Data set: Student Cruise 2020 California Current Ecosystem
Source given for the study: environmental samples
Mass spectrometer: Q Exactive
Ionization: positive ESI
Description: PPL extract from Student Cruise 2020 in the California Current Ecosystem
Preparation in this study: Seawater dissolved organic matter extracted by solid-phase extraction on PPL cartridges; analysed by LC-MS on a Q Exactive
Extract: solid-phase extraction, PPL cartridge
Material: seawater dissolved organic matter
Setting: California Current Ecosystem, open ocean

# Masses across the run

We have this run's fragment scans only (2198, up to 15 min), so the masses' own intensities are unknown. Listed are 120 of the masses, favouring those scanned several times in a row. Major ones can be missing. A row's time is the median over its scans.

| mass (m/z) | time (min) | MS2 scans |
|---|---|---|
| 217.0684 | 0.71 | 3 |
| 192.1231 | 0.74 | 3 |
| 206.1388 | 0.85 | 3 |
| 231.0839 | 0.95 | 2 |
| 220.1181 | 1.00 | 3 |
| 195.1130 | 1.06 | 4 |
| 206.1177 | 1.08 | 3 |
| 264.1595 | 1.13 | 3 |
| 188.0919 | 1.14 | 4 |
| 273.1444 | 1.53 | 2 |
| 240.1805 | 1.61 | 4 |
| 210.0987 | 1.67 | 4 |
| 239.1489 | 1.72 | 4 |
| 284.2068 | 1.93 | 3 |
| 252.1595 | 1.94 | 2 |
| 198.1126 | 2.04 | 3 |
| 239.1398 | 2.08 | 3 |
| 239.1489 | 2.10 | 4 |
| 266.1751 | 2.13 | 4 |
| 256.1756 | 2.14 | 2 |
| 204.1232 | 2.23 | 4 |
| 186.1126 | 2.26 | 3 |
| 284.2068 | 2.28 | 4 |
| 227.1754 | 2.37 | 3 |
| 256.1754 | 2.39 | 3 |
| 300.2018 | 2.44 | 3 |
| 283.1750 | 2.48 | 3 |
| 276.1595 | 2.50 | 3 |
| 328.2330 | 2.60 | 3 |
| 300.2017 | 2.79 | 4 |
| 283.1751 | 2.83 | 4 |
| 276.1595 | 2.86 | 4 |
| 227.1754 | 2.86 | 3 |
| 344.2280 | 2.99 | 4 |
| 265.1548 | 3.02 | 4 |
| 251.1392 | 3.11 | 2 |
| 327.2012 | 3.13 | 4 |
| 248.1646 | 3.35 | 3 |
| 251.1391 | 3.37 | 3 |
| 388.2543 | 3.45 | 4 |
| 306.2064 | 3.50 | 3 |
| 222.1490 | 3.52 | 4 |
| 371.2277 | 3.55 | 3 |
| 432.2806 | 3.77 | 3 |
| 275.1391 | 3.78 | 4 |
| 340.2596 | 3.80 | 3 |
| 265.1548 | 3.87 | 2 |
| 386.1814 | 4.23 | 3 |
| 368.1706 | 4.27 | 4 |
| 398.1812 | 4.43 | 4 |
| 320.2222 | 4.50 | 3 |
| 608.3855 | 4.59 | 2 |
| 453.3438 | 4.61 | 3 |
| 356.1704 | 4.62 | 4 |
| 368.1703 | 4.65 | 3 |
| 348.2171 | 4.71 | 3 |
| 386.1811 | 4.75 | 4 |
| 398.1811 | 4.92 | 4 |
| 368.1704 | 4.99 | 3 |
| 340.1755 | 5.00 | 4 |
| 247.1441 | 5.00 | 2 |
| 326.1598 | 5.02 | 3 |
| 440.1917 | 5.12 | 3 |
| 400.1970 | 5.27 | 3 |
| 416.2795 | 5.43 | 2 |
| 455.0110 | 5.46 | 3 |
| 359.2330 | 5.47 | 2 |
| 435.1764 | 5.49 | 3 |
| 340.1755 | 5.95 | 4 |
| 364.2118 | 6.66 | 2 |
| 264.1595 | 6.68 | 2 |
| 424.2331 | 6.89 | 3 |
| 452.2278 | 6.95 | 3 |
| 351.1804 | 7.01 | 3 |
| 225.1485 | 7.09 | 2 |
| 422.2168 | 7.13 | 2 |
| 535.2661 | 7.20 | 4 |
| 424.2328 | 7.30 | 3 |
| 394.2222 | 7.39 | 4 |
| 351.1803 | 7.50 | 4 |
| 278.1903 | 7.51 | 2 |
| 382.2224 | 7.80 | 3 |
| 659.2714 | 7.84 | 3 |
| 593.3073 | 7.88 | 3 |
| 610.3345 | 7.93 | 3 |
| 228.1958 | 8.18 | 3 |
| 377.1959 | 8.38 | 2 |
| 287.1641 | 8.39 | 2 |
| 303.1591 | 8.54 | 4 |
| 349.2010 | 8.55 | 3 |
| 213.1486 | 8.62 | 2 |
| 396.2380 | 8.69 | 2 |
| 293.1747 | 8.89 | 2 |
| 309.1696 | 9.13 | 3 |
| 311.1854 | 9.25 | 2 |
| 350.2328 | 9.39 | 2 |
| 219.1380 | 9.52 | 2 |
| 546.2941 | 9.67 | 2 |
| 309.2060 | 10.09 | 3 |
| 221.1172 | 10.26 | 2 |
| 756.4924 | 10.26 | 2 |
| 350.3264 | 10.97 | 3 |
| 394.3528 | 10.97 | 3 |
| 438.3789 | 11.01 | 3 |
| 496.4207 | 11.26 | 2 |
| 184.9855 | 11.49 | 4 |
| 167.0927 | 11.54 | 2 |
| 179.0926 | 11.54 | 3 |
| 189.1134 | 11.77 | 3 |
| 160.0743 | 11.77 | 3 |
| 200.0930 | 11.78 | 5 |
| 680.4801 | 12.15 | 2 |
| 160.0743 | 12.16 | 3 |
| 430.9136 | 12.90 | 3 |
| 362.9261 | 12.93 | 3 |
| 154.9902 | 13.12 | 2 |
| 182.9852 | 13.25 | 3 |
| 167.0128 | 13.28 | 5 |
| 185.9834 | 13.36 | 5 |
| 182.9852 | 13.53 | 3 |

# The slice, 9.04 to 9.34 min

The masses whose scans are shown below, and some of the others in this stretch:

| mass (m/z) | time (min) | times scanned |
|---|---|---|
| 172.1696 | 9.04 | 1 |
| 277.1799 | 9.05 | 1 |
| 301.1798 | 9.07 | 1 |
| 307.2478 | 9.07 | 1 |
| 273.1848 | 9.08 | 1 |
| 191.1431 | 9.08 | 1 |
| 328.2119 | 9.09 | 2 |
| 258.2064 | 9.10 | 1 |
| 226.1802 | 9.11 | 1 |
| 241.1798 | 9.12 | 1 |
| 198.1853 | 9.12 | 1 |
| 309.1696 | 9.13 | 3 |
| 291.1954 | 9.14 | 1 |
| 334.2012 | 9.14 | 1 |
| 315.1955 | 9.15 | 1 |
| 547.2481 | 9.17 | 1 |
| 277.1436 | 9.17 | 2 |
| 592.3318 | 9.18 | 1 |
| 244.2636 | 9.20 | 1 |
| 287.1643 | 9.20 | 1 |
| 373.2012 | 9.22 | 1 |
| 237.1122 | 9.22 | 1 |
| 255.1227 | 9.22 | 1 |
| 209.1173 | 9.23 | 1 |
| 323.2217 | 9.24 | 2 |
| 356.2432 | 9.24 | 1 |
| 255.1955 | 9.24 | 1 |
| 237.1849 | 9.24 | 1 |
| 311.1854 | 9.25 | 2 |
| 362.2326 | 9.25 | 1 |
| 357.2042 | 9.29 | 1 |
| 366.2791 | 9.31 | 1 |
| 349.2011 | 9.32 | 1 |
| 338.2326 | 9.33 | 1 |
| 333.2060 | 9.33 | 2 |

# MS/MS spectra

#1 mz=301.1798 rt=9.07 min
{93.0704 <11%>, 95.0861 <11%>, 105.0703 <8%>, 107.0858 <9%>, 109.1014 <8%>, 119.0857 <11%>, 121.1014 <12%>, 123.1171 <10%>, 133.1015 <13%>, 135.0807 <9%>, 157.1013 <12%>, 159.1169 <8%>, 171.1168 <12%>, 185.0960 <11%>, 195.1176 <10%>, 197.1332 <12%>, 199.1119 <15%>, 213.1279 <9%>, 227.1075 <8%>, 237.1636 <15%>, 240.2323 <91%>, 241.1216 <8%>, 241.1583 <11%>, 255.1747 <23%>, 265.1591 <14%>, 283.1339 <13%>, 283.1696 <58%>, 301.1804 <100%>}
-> Ion formula C19H25O3+; adduct and structure open.
Assigned peaks: 301.1804 = precursor | 283.1696 = C19H23O2+ (H2O lost) | 265.1591 = C19H21O+ (2 H2O lost) | 255.1747 = C18H23O+ (CH2O2 lost) | 237.1636 = C18H21+ (CH2O2 + H2O lost) | 227.1075 = C15H15O2+ (C4H10O lost) | 213.1279 = C15H17O+ (C4H8O2 lost) | 199.1119 = C14H15O+ (C5H10O2 lost) | 197.1332 = C15H17+ (C4H8O3 lost) | 195.1176 = C15H15+ (C4H10O3 lost) | 185.0960 = C13H13O+ (C6H12O2 lost) | 171.1168 = C13H15+ (C6H10O3 lost) | 159.1169 = C12H15+ (C7H10O3 lost) | 157.1013 = C12H13+ (C7H12O3 lost) | 135.0807 = C9H11O+ (C10H14O2 lost) | 123.1171 = C9H15+ (C10H10O3 lost) | 119.0857 = C9H11+ (C10H14O3 lost) | 109.1014 = C8H13+ (C11H12O3 lost) | 107.0858 = C8H11+ (C11H14O3 lost) | 105.0703 = C8H9+ (C11H16O3 lost) | 95.0861 = C7H11+ | 93.0704 = C7H9+

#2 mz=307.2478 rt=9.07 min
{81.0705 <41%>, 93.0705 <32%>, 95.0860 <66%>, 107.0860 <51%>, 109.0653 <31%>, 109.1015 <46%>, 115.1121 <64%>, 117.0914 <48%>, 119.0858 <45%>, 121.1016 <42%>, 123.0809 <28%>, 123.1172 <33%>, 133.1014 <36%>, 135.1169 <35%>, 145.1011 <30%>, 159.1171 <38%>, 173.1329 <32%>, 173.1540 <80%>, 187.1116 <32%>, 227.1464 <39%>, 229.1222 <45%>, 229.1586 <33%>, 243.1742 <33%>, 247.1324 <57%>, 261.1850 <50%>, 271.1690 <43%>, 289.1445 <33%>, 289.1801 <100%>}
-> Ion C16H35O5+, likely [M+H]+ of C16H34O5; structure open. Likely class: Organooxygen compounds.
Assigned peaks: 173.1540 = C10H21O2+ (C6H14O3 lost) | 159.1171 = C12H15+ | 135.1169 = C10H15+ | 123.1172 = C9H15+ | 123.0809 = C8H11O+ | 119.0858 = C9H11+ | 117.0914 = C6H13O2+ (C10H22O3 lost) | 115.1121 = C7H15O+ (C9H20O4 lost) | 109.1015 = C8H13+ | 109.0653 = C7H9O+ | 107.0860 = C8H11+ | 95.0860 = C7H11+ | 93.0705 = C7H9+ | 81.0705 = C6H9+
Candidates for C16H34O5 [M+H]+, with the chance of each: 9% CCCCOCC(C)OCC(C)OCC(C)OCC(C)O | 3% 2-[2-[2-(2-butoxypropoxy)propoxy]propoxy]propan-1-ol, CCCCOC(C)COC(C)COC(C)COC(C)CO | 88% not listed

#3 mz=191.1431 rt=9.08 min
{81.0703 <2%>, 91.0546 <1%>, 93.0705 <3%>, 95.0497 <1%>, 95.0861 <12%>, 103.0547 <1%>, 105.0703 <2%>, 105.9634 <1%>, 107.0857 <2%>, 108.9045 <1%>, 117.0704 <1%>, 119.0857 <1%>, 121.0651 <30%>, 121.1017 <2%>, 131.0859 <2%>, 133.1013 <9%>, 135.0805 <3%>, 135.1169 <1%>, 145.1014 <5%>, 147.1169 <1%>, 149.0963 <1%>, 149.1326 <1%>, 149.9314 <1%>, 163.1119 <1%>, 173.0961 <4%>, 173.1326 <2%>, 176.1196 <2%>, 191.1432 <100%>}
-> Ion formula C13H19O+; adduct and structure open.
Assigned peaks: 191.1432 = precursor | 173.1326 = C13H17+ (H2O lost) | 163.1119 = C11H15O+ (C2H4 lost) | 149.0963 = C10H13O+ (C3H6 lost) | 135.0805 = C9H11O+ (C4H8 lost) | 131.0859 = C10H11+ (C3H8O lost) | 121.0651 = C8H9O+ (C5H10 lost) | 107.0857 = C8H11+ (C5H8O lost) | 105.0703 = C8H9+ (C5H10O lost) | 95.0861 = C7H11+ (C6H8O lost) | 93.0705 = C7H9+ (C6H10O lost) | 91.0546 = C7H7+ (C6H12O lost) | 81.0703 = C6H9+ (C7H10O lost)

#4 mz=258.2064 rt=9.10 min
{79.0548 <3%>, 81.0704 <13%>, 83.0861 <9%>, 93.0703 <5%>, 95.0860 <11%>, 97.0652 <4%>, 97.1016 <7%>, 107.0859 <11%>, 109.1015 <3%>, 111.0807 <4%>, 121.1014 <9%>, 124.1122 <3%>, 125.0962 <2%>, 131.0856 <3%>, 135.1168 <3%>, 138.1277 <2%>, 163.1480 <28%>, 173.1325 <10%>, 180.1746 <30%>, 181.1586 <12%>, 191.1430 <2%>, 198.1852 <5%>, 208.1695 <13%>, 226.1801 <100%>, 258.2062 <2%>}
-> Ion C14H28NO3+, likely [M+H]+ of C14H27NO3; structure open. Likely class: Fatty Acyls.
Assigned peaks: 258.2062 = precursor | 226.1801 = C13H24NO2+ (CH4O lost) | 208.1695 = C13H22NO+ | 198.1852 = C12H24NO+ (C2H4O2 lost) | 181.1586 = C12H21O+ (C2H7NO2 lost) | 180.1746 = C12H22N+ (C2H6O3 lost) | 173.1325 = C13H17+ | 163.1480 = C12H19+ | 107.0859 = C8H11+ | 97.1016 = C7H13+ (C7H15NO3 lost) | 95.0860 = C7H11+ (C7H17NO3 lost) | 93.0703 = C7H9+ | 83.0861 = C6H11+ (C8H17NO3 lost) | 81.0704 = C6H9+ (C8H19NO3 lost)
Candidates for C14H27NO3 [M+H]+, with the chance of each: 9% COC(=O)CCCCCCCCCCCC(N)=O (in silico) | 3% 14-amino-14-oxotetradecanoic acid, NC(=O)CCCCCCCCCCCCC(=O)O (in silico) | 88% not listed

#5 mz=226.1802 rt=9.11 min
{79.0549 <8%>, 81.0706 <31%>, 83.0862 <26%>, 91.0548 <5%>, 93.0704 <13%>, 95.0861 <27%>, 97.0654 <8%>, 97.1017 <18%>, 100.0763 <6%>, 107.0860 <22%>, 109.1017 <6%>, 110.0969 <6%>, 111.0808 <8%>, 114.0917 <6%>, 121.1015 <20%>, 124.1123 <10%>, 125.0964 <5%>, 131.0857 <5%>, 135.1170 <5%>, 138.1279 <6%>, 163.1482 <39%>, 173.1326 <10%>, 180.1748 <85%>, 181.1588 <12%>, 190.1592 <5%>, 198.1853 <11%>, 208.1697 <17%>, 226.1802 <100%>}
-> Level 3: related to the [M+H-H2O]+ ion of Brassylic acid, O=C(O)CCCCCCCCCCCC(=O)O, with +HN -O (-0.9840 Da). Ion formula C13H24NO2+. Reads as O replaced by NH (such as acid to amide). The formula is firmer than the structure.
Assigned peaks: 226.1802 = precursor | 208.1697 = C13H22NO+ (H2O lost) | 190.1592 = C13H20N+ (2 H2O lost) | 181.1588 = C12H21O+ (CH3NO lost) | 180.1748 = C12H22N+ (CH2O2 lost) | 173.1326 = C13H17+ (2 H2O + NH3 lost) | 163.1482 = C12H19+ (CH5NO2 lost) | 138.1279 = C9H16N+ (C4H8O2 lost) | 135.1170 = C10H15+ (C3H9NO2 lost) | 131.0857 = C10H11+ | 125.0964 = C8H13O+ (C5H11NO lost) | 124.1123 = C8H14N+ (C5H10O2 lost) | 114.0917 = C6H12NO+ (C7H12O lost) | 111.0808 = C7H11O+ (C6H13NO lost) | 110.0969 = C7H12N+ (C6H12O2 lost) | 109.1017 = C8H13+ (C5H11NO2 lost) | 107.0860 = C8H11+ (C5H13NO2 lost) | 100.0763 = C5H10NO+ (C8H14O lost) | 97.1017 = C7H13+ (C6H11NO2 lost) | 97.0654 = C6H9O+ (C7H15NO lost) | 95.0861 = C7H11+ (C6H13NO2 lost) | 93.0704 = C7H9+ (C6H15NO2 lost) | 91.0548 = C7H7+ | 83.0862 = C6H11+ (C7H13NO2 lost) | 81.0706 = C6H9+ (C7H15NO2 lost) | 79.0549 = C6H7+ (C7H17NO2 lost)

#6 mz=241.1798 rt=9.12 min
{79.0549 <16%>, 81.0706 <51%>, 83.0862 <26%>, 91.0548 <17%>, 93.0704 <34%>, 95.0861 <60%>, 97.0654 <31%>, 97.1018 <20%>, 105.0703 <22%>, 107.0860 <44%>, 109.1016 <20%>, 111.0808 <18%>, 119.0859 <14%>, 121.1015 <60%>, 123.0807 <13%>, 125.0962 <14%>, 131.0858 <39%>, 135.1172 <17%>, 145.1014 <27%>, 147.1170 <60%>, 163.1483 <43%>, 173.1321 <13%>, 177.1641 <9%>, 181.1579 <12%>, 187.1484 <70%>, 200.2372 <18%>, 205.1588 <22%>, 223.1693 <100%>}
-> Tentatively the lipid FA 14:2;O (C14H24O3, [M+H]+).
Assigned peaks: 223.1693 = C14H23O2+ (H2O lost) | 205.1588 = C14H21O+ (2 H2O lost) | 187.1484 = C14H19+ (3 H2O lost) | 177.1641 = C13H21+ (CH2O2 + H2O lost) | 173.1321 = C13H17+ | 163.1483 = C12H19+ (C2H6O3 lost) | 147.1170 = C11H15+ | 135.1172 = C10H15+ (C4H10O3 lost) | 131.0858 = C10H11+ | 125.0962 = C8H13O+ (C6H12O2 lost) | 123.0807 = C8H11O+ (C6H14O2 lost) | 119.0859 = C9H11+ | 111.0808 = C7H11O+ (C7H14O2 lost) | 109.1016 = C8H13+ (C6H12O3 lost) | 107.0860 = C8H11+ (C6H14O3 lost) | 105.0703 = C8H9+ | 97.1018 = C7H13+ (C7H12O3 lost) | 97.0654 = C6H9O+ (C8H16O2 lost) | 95.0861 = C7H11+ (C7H14O3 lost) | 93.0704 = C7H9+ (C7H16O3 lost) | 91.0548 = C7H7+ | 83.0862 = C6H11+ (C8H14O3 lost) | 81.0706 = C6H9+ (C8H16O3 lost) | 79.0549 = C6H7+ (C8H18O3 lost)

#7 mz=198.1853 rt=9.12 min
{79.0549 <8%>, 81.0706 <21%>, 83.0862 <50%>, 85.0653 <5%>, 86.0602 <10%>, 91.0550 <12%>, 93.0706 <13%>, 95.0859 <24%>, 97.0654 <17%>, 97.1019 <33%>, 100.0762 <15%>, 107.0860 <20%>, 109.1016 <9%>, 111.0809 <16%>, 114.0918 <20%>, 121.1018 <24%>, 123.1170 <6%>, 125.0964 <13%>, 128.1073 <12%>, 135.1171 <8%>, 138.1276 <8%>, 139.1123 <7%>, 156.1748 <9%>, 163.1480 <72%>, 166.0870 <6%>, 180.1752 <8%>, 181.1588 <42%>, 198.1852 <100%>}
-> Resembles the [M+H-H2O]+ spectrum of 3-hydroxylauric acid (CCCCCCCCCC(O)CC(=O)O, m/z 199.1693); the precursor differs by +HN -O. That gives C12H24NO+. Likely change: O replaced by NH (such as acid to amide). The scaffold is a hypothesis.
Assigned peaks: 198.1852 = precursor | 181.1588 = C12H21O+ (NH3 lost) | 180.1752 = C12H22N+ (H2O lost) | 163.1480 = C12H19+ (H2O + NH3 lost) | 139.1123 = C9H15O+ (C3H9N lost) | 138.1276 = C9H16N+ (C3H8O lost) | 135.1171 = C10H15+ | 128.1073 = C7H14NO+ (C5H10 lost) | 125.0964 = C8H13O+ (C4H11N lost) | 123.1170 = C9H15+ (C3H9NO lost) | 114.0918 = C6H12NO+ (C6H12 lost) | 111.0809 = C7H11O+ (C5H13N lost) | 109.1016 = C8H13+ (C4H11NO lost) | 107.0860 = C8H11+ | 100.0762 = C5H10NO+ (C7H14 lost) | 97.1019 = C7H13+ (C5H11NO lost) | 97.0654 = C6H9O+ (C6H15N lost) | 95.0859 = C7H11+ (C5H13NO lost) | 93.0706 = C7H9+ | 86.0602 = C4H8NO+ (C8H16 lost) | 85.0653 = C5H9O+ (C7H15N lost) | 83.0862 = C6H11+ (C6H13NO lost) | 81.0706 = C6H9+ (C6H15NO lost) | 79.0549 = C6H7+

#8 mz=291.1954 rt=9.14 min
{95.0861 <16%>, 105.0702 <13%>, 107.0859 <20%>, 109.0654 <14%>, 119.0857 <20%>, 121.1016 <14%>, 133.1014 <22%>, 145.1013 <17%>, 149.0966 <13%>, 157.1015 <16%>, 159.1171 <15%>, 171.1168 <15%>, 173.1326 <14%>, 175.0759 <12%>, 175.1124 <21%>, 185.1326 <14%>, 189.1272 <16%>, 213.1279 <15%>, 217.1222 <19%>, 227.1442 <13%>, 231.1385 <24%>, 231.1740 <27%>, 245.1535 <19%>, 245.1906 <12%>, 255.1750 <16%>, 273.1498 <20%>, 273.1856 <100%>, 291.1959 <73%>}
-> Ion C18H27O3+, likely [M+H]+ of C18H26O3; structure open.
Assigned peaks: 291.1959 = precursor | 273.1856 = C18H25O2+ (H2O lost) | 255.1750 = C18H23O+ (2 H2O lost) | 245.1906 = C17H25O+ (CH2O2 lost) | 245.1535 = C16H21O2+ (C2H6O lost) | 231.1385 = C15H19O2+ (C3H8O lost) | 227.1442 = C16H19O+ | 217.1222 = C14H17O2+ (C4H10O lost) | 213.1279 = C15H17O+ | 189.1272 = C13H17O+ (C5H10O2 lost) | 185.1326 = C14H17+ (C4H10O3 lost) | 175.1124 = C12H15O+ (C6H12O2 lost) | 175.0759 = C11H11O2+ (C7H16O lost) | 173.1326 = C13H17+ (C5H10O3 lost) | 171.1168 = C13H15+ (C5H12O3 lost) | 159.1171 = C12H15+ (C6H12O3 lost) | 157.1015 = C12H13+ (C6H14O3 lost) | 149.0966 = C10H13O+ (C8H14O2 lost) | 119.0857 = C9H11+ (C9H16O3 lost) | 109.0654 = C7H9O+ (C11H18O2 lost) | 107.0859 = C8H11+ (C10H16O3 lost) | 105.0702 = C8H9+ (C10H18O3 lost) | 95.0861 = C7H11+ (C11H16O3 lost)

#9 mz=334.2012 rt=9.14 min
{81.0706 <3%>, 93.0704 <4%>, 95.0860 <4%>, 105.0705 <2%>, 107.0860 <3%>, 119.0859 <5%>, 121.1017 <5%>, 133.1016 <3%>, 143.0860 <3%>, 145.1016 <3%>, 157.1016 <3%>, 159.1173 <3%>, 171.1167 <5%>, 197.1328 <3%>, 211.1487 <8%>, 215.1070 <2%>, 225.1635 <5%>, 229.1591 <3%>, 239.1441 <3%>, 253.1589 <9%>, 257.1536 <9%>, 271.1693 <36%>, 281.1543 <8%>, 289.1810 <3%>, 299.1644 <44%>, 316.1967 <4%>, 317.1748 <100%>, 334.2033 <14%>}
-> Ion C19H28NO4+, likely [M+NH4]+ of C19H24O4; structure open.
Assigned peaks: 334.2033 = precursor | 317.1748 = C19H25O4+ (NH3 lost) | 299.1644 = C19H23O3+ (H2O + NH3 lost) | 281.1543 = C19H21O2+ (2 H2O + NH3 lost) | 271.1693 = C18H23O2+ (CH5NO2 lost) | 257.1536 = C17H21O2+ (C2H7NO2 lost) | 253.1589 = C18H21O+ | 211.1487 = C16H19+ (C3H9NO4 lost) | 171.1167 = C13H15+ (C6H13NO4 lost) | 119.0859 = C9H11+ | 93.0704 = C7H9+

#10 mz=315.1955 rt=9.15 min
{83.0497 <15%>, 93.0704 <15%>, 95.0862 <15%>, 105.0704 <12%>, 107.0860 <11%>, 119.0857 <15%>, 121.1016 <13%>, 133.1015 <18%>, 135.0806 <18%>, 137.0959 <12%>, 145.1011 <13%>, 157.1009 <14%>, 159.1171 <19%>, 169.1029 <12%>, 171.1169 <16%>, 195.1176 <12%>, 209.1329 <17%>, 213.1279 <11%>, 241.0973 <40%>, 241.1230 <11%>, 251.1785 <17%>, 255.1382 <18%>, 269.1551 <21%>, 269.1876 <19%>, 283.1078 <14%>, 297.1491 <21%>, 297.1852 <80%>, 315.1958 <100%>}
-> Ion formula C20H27O3+; adduct and structure open.
Assigned peaks: 315.1958 = precursor | 297.1852 = C20H25O2+ (H2O lost) | 269.1551 = C18H21O2+ (C2H6O lost) | 255.1382 = C17H19O2+ (C3H8O lost) | 241.1230 = C16H17O2+ (C4H10O lost) | 213.1279 = C15H17O+ (C5H10O2 lost) | 209.1329 = C16H17+ (C4H10O3 lost) | 195.1176 = C15H15+ (C5H12O3 lost) | 171.1169 = C13H15+ (C7H12O3 lost) | 159.1171 = C12H15+ (C8H12O3 lost) | 157.1009 = C12H13+ (C8H14O3 lost) | 137.0959 = C9H13O+ (C11H14O2 lost) | 135.0806 = C9H11O+ (C11H16O2 lost) | 119.0857 = C9H11+ (C11H16O3 lost) | 107.0860 = C8H11+ | 105.0704 = C8H9+ | 95.0862 = C7H11+ | 93.0704 = C7H9+ | 83.0497 = C5H7O+

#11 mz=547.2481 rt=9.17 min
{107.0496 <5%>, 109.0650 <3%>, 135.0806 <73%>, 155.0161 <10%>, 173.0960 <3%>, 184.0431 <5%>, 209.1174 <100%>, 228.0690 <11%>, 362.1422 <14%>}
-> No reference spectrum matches. Formula: undetermined. Small ions: 135.0806 C9H11O+, 107.0496 C7H7O+.

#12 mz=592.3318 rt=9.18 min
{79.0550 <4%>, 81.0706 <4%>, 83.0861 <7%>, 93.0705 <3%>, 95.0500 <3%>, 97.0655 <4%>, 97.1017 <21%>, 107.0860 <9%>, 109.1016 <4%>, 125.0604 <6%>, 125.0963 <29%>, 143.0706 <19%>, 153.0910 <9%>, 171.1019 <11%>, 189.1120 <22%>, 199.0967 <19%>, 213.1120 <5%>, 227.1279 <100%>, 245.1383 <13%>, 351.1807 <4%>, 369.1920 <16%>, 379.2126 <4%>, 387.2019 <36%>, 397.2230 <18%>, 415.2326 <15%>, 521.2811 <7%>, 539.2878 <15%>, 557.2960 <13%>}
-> Best ion formula, uncertain: C28H50NO12+.
Assigned peaks: 557.2960 = C28H45O11+ (H2O + NH3 lost) | 539.2878 = C28H43O10+ (2 H2O + NH3 lost) | 415.2326 = C21H35O8+ (C7H15NO4 lost) | 397.2230 = C21H33O7+ (C7H17NO5 lost) | 387.2019 = C19H31O8+ | 369.1920 = C19H29O7+ | 245.1383 = C12H21O5+ | 227.1279 = C12H19O4+ | 213.1120 = C11H17O4+ | 199.0967 = C10H15O4+ | 189.1120 = C9H17O4+ | 171.1019 = C9H15O3+ | 153.0910 = C9H13O2+ | 143.0706 = C7H11O3+ | 125.0963 = C8H13O+ | 125.0604 = C7H9O2+ | 107.0860 = C8H11+ | 97.1017 = C7H13+ | 83.0861 = C6H11+ | 81.0706 = C6H9+ | 79.0550 = C6H7+

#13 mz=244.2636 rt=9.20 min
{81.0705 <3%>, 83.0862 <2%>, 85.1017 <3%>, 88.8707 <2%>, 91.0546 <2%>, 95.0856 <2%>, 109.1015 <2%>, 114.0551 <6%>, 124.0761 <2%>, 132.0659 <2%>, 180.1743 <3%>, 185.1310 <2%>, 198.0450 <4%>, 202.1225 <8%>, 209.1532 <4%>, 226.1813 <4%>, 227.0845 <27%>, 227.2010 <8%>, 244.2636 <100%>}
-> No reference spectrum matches. Formula: undetermined. Small ions: 85.1017 C6H13+.

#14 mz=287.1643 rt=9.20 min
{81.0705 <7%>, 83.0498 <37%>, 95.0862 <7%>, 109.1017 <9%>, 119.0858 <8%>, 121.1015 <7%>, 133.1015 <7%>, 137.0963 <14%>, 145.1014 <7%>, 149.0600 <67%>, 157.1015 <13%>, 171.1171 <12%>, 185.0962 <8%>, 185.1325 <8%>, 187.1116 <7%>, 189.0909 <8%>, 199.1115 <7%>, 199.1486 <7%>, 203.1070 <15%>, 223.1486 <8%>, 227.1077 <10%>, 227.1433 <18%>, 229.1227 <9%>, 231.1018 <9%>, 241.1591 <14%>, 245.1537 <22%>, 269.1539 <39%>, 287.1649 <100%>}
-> Ion formula C18H23O3+; adduct and structure open.
Assigned peaks: 287.1649 = precursor | 269.1539 = C18H21O2+ (H2O lost) | 245.1537 = C16H21O2+ (C2H2O lost) | 241.1591 = C17H21O+ (CH2O2 lost) | 231.1018 = C14H15O3+ (C4H8 lost) | 229.1227 = C15H17O2+ (C3H6O lost) | 227.1433 = C16H19O+ (C2H4O2 lost) | 227.1077 = C15H15O2+ (C3H8O lost) | 223.1486 = C17H19+ (CH2O2 + H2O lost) | 203.1070 = C13H15O2+ (C5H8O lost) | 199.1486 = C15H19+ (C3H4O3 lost) | 199.1115 = C14H15O+ (C4H8O2 lost) | 189.0909 = C12H13O2+ (C6H10O lost) | 187.1116 = C13H15O+ (C5H8O2 lost) | 185.1325 = C14H17+ (C4H6O3 lost) | 185.0962 = C13H13O+ (C5H10O2 lost) | 171.1171 = C13H15+ (C5H8O3 lost) | 157.1015 = C12H13+ (C6H10O3 lost) | 149.0600 = C9H9O2+ (C9H14O lost) | 137.0963 = C9H13O+ (C9H10O2 lost) | 119.0858 = C9H11+ (C9H12O3 lost) | 109.1017 = C8H13+ (C10H10O3 lost) | 95.0862 = C7H11+ (C11H12O3 lost) | 83.0498 = C5H7O+ | 81.0705 = C6H9+

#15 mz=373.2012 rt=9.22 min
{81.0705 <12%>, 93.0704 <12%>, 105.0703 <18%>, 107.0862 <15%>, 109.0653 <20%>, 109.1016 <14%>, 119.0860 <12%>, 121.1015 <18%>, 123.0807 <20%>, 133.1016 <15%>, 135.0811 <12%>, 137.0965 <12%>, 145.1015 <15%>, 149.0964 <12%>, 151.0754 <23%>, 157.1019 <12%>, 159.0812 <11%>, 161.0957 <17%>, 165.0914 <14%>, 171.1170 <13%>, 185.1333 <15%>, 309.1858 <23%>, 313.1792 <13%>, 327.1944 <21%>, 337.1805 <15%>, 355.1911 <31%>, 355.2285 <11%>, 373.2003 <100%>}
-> Ion formula C22H29O5+; adduct and structure open.
Assigned peaks: 373.2003 = precursor | 355.1911 = C22H27O4+ (H2O lost) | 337.1805 = C22H25O3+ (2 H2O lost) | 309.1858 = C21H25O2+ (CH2O2 + H2O lost) | 185.1333 = C14H17+ (C8H12O5 lost) | 171.1170 = C13H15+ | 165.0914 = C10H13O2+ | 161.0957 = C11H13O+ | 159.0812 = C11H11O+ | 157.1019 = C12H13+ | 151.0754 = C9H11O2+ | 149.0964 = C10H13O+ | 137.0965 = C9H13O+ | 135.0811 = C9H11O+ | 123.0807 = C8H11O+ | 119.0860 = C9H11+ | 109.1016 = C8H13+ | 109.0653 = C7H9O+ | 107.0862 = C8H11+ | 105.0703 = C8H9+ | 93.0704 = C7H9+ | 81.0705 = C6H9+

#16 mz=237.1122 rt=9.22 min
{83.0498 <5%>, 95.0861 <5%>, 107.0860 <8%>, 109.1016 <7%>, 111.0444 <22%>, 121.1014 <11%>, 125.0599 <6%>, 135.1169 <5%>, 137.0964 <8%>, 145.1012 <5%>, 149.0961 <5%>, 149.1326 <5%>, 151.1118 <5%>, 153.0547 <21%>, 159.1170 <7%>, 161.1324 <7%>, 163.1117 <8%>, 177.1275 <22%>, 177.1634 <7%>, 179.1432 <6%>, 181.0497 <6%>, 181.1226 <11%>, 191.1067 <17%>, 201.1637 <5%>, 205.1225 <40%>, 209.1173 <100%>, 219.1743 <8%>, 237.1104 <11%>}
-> Ion formula C13H17O4+; adduct and structure open.
Assigned peaks: 237.1104 = precursor | 209.1173 = C12H17O3+ (CO lost) | 191.1067 = C12H15O2+ (CH2O2 lost) | 181.1226 = C11H17O2+ (C2O2 lost) | 181.0497 = C9H9O4+ (C4H8 lost) | 163.1117 = C11H15O+ (C2H2O3 lost) | 159.1170 = C12H15+ (CH2O4 lost) | 153.0547 = C8H9O3+ (C5H8O lost) | 151.1118 = C10H15O+ (C3H2O3 lost) | 149.1326 = C11H17+ (C2O4 lost) | 149.0961 = C10H13O+ (C3H4O3 lost) | 137.0964 = C9H13O+ (C4H4O3 lost) | 135.1169 = C10H15+ (C3H2O4 lost) | 125.0599 = C7H9O2+ (C6H8O2 lost) | 111.0444 = C6H7O2+ (C7H10O2 lost) | 109.1016 = C8H13+ (C5H4O4 lost) | 107.0860 = C8H11+ (C5H6O4 lost) | 95.0861 = C7H11+ (C6H6O4 lost) | 83.0498 = C5H7O+ (C8H10O3 lost)

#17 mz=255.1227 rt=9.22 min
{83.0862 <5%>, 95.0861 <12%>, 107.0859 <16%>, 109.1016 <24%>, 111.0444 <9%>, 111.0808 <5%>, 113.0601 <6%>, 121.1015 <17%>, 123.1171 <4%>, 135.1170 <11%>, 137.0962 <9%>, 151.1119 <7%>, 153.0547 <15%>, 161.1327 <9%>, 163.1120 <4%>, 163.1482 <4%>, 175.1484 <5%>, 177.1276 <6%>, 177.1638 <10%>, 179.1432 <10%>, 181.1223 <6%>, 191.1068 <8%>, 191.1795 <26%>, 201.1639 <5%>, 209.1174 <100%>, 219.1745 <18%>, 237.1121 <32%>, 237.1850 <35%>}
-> Ion C13H19O5+, likely [M+H]+ of C13H18O5; structure open.
Assigned peaks: 237.1121 = C13H17O4+ (H2O lost) | 209.1174 = C12H17O3+ (CH2O2 lost) | 191.1068 = C12H15O2+ (CH2O2 + H2O lost) | 181.1223 = C11H17O2+ (C2H2O3 lost) | 177.1276 = C12H17O+ (CH2O4 lost) | 163.1120 = C11H15O+ (C2H4O4 lost) | 153.0547 = C8H9O3+ (C5H10O2 lost) | 151.1119 = C10H15O+ (C3H4O4 lost) | 137.0962 = C9H13O+ (C4H6O4 lost) | 135.1170 = C10H15+ (C3H4O5 lost) | 123.1171 = C9H15+ (C4H4O5 lost) | 113.0601 = C6H9O2+ (C7H10O3 lost) | 111.0808 = C7H11O+ (C6H8O4 lost) | 111.0444 = C6H7O2+ (C7H12O3 lost) | 109.1016 = C8H13+ (C5H6O5 lost) | 107.0859 = C8H11+ (C5H8O5 lost) | 95.0861 = C7H11+ (C6H8O5 lost) | 83.0862 = C6H11+ (C7H8O5 lost)

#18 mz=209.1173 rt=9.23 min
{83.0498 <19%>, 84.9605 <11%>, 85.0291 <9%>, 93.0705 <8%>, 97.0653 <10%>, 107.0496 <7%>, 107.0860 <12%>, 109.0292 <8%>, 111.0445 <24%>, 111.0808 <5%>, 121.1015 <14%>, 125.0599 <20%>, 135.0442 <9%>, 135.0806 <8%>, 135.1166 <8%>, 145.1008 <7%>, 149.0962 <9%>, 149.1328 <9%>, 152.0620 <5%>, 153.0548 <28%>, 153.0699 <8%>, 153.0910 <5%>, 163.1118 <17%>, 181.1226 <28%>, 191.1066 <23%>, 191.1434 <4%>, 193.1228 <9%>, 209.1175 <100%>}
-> Ion formula C12H17O3+; adduct and structure open.
Assigned peaks: 209.1175 = precursor | 191.1066 = C12H15O2+ (H2O lost) | 181.1226 = C11H17O2+ (CO lost) | 163.1118 = C11H15O+ (CH2O2 lost) | 153.0910 = C9H13O2+ (C3H4O lost) | 153.0548 = C8H9O3+ (C4H8 lost) | 149.0962 = C10H13O+ (C2H4O2 lost) | 135.1166 = C10H15+ (C2H2O3 lost) | 135.0806 = C9H11O+ (C3H6O2 lost) | 135.0442 = C8H7O2+ (C4H10O lost) | 125.0599 = C7H9O2+ (C5H8O lost) | 111.0808 = C7H11O+ (C5H6O2 lost) | 111.0445 = C6H7O2+ (C6H10O lost) | 109.0292 = C6H5O2+ (C6H12O lost) | 107.0860 = C8H11+ (C4H6O3 lost) | 107.0496 = C7H7O+ (C5H10O2 lost) | 97.0653 = C6H9O+ (C6H8O2 lost) | 93.0705 = C7H9+ (C5H8O3 lost) | 85.0291 = C4H5O2+ (C8H12O lost) | 83.0498 = C5H7O+ (C7H10O2 lost)

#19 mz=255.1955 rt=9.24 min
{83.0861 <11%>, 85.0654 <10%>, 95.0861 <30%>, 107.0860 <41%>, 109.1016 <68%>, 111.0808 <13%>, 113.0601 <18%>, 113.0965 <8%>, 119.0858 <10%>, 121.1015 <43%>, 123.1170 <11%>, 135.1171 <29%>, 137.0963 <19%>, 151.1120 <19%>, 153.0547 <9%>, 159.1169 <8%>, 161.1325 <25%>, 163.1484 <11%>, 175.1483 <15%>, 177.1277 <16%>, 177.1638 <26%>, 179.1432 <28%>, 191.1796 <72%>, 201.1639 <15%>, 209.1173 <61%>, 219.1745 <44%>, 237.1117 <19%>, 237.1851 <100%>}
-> Ion formula C15H27O3+; adduct and structure open.
Assigned peaks: 237.1851 = C15H25O2+ (H2O lost) | 219.1745 = C15H23O+ (2 H2O lost) | 201.1639 = C15H21+ (3 H2O lost) | 191.1796 = C14H23+ (CH2O2 + H2O lost) | 179.1432 = C12H19O+ (C3H8O2 lost) | 177.1638 = C13H21+ (C2H6O3 lost) | 177.1277 = C12H17O+ | 175.1483 = C13H19+ | 163.1484 = C12H19+ (C3H8O3 lost) | 161.1325 = C12H17+ | 159.1169 = C12H15+ | 151.1120 = C10H15O+ (C5H12O2 lost) | 137.0963 = C9H13O+ (C6H14O2 lost) | 135.1171 = C10H15+ (C5H12O3 lost) | 123.1170 = C9H15+ (C6H12O3 lost) | 119.0858 = C9H11+ | 113.0965 = C7H13O+ (C8H14O2 lost) | 113.0601 = C6H9O2+ (C9H18O lost) | 111.0808 = C7H11O+ (C8H16O2 lost) | 109.1016 = C8H13+ (C7H14O3 lost) | 107.0860 = C8H11+ (C7H16O3 lost) | 95.0861 = C7H11+ (C8H16O3 lost) | 85.0654 = C5H9O+ (C10H18O2 lost) | 83.0861 = C6H11+ (C9H16O3 lost)

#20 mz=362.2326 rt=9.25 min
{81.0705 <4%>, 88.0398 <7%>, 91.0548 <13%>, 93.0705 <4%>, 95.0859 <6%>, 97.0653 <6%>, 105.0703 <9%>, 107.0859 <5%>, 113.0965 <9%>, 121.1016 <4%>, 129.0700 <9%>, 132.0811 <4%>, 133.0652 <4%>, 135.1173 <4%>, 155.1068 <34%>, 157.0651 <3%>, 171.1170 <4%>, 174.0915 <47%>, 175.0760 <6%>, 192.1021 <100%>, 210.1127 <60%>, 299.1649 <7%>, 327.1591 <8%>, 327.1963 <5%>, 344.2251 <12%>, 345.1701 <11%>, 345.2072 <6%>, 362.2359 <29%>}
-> Ion formula C21H32NO4+; adduct and structure open.
Assigned peaks: 362.2359 = precursor | 345.2072 = C21H29O4+ (NH3 lost) | 327.1963 = C21H27O3+ (H2O + NH3 lost) | 299.1649 = C19H23O3+ | 210.1127 = C11H16NO3+ (C10H16O lost) | 192.1021 = C11H14NO2+ (C10H18O2 lost) | 175.0760 = C11H11O2+ (C10H21NO2 lost) | 174.0915 = C11H12NO+ (C10H20O3 lost) | 155.1068 = C9H15O2+ | 133.0652 = C9H9O+ | 132.0811 = C9H10N+ | 129.0700 = C10H9+ | 113.0965 = C7H13O+ | 107.0859 = C8H11+ | 105.0703 = C8H9+ | 97.0653 = C6H9O+ | 95.0859 = C7H11+ | 91.0548 = C7H7+ | 88.0398 = C3H6NO2+

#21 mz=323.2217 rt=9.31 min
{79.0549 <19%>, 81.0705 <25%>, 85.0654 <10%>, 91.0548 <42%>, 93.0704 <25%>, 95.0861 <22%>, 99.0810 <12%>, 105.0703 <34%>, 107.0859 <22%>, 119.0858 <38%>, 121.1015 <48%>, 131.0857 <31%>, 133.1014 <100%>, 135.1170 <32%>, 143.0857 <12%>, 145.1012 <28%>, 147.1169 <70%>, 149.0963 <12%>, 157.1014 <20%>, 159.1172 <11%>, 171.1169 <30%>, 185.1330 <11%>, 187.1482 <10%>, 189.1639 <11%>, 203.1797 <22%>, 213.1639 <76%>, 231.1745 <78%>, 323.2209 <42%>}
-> Ion formula C19H31O4+; adduct and structure open.
Assigned peaks: 323.2209 = precursor | 231.1745 = C16H23O+ (C3H8O3 lost) | 213.1639 = C16H21+ | 203.1797 = C15H23+ (C4H8O4 lost) | 189.1639 = C14H21+ (C5H10O4 lost) | 187.1482 = C14H19+ (C5H12O4 lost) | 171.1169 = C13H15+ | 159.1172 = C12H15+ (C7H16O4 lost) | 157.1014 = C12H13+ | 149.0963 = C10H13O+ (C9H18O3 lost) | 147.1169 = C11H15+ (C8H16O4 lost) | 143.0857 = C11H11+ | 135.1170 = C10H15+ (C9H16O4 lost) | 131.0857 = C10H11+ (C9H20O4 lost) | 119.0858 = C9H11+ | 107.0859 = C8H11+ | 105.0703 = C8H9+ | 99.0810 = C6H11O+ | 95.0861 = C7H11+ | 93.0704 = C7H9+ | 91.0548 = C7H7+ | 85.0654 = C5H9O+ | 81.0705 = C6H9+ | 79.0549 = C6H7+

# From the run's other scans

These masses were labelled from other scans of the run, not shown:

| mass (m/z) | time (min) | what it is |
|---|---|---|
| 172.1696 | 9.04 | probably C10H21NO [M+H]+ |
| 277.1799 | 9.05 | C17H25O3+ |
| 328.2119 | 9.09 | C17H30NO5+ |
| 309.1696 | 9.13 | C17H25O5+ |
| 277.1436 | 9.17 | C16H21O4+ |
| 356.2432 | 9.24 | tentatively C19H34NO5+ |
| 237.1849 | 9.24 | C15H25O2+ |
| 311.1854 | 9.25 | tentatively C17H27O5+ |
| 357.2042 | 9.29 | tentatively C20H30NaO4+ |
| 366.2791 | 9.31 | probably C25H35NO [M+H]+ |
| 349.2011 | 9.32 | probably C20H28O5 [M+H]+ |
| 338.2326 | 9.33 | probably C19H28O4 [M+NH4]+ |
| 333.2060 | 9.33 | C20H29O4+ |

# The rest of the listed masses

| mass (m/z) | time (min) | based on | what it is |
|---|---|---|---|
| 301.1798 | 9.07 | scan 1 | C19H25O3+ |
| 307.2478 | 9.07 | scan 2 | probably C16H34O5 [M+H]+ |
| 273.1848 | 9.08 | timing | probably [M+H-H2O]+ of the molecule that gives 291.1954 (C18H26O3) |
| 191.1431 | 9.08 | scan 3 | C13H19O+ |
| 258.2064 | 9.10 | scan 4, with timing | probably [M+NH4]+ of the molecule that gives 241.1798 (tentatively FA 14:2;O) |
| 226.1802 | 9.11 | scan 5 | C13H24NO2+ |
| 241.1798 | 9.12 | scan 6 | tentatively FA 14:2;O, C14H24O3 [M+H]+ |
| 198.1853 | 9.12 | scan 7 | C12H24NO+ |
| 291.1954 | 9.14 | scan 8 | probably C18H26O3 [M+H]+ |
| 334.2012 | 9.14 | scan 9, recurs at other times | probably C19H24O4 [M+NH4]+ (perhaps background, or a peak's tail) |
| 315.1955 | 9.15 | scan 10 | C20H27O3+ |
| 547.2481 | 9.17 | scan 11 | unassigned |
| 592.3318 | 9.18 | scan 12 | tentatively C28H50NO12+ |
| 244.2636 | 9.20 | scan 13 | unassigned |
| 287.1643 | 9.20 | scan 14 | C18H23O3+ |
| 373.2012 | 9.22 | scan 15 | C22H29O5+ |
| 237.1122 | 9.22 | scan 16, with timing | probably [M+H-H2O]+ of the molecule that gives 255.1227 (C13H18O5) |
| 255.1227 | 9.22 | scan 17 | probably C13H18O5 [M+H]+ |
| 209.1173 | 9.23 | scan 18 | C12H17O3+ |
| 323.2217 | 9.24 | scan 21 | C19H31O4+ |
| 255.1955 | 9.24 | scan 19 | C15H27O3+ |
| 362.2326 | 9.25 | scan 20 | C21H32NO4+ |

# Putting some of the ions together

- At 9.12 min, 2 masses probably come from one molecule, tentatively FA 14:2;O (C14H24O3): 241.1798 [M+H]+ and 258.2064 [M+NH4]+.
- At 9.14 min, 2 masses probably come from one molecule, C18H26O3: 291.1954 [M+H]+ and 273.1848 [M+H-H2O]+.
- At 9.22 min, 2 masses probably come from one molecule, C13H18O5: 255.1227 [M+H]+ and 237.1122 [M+H-H2O]+.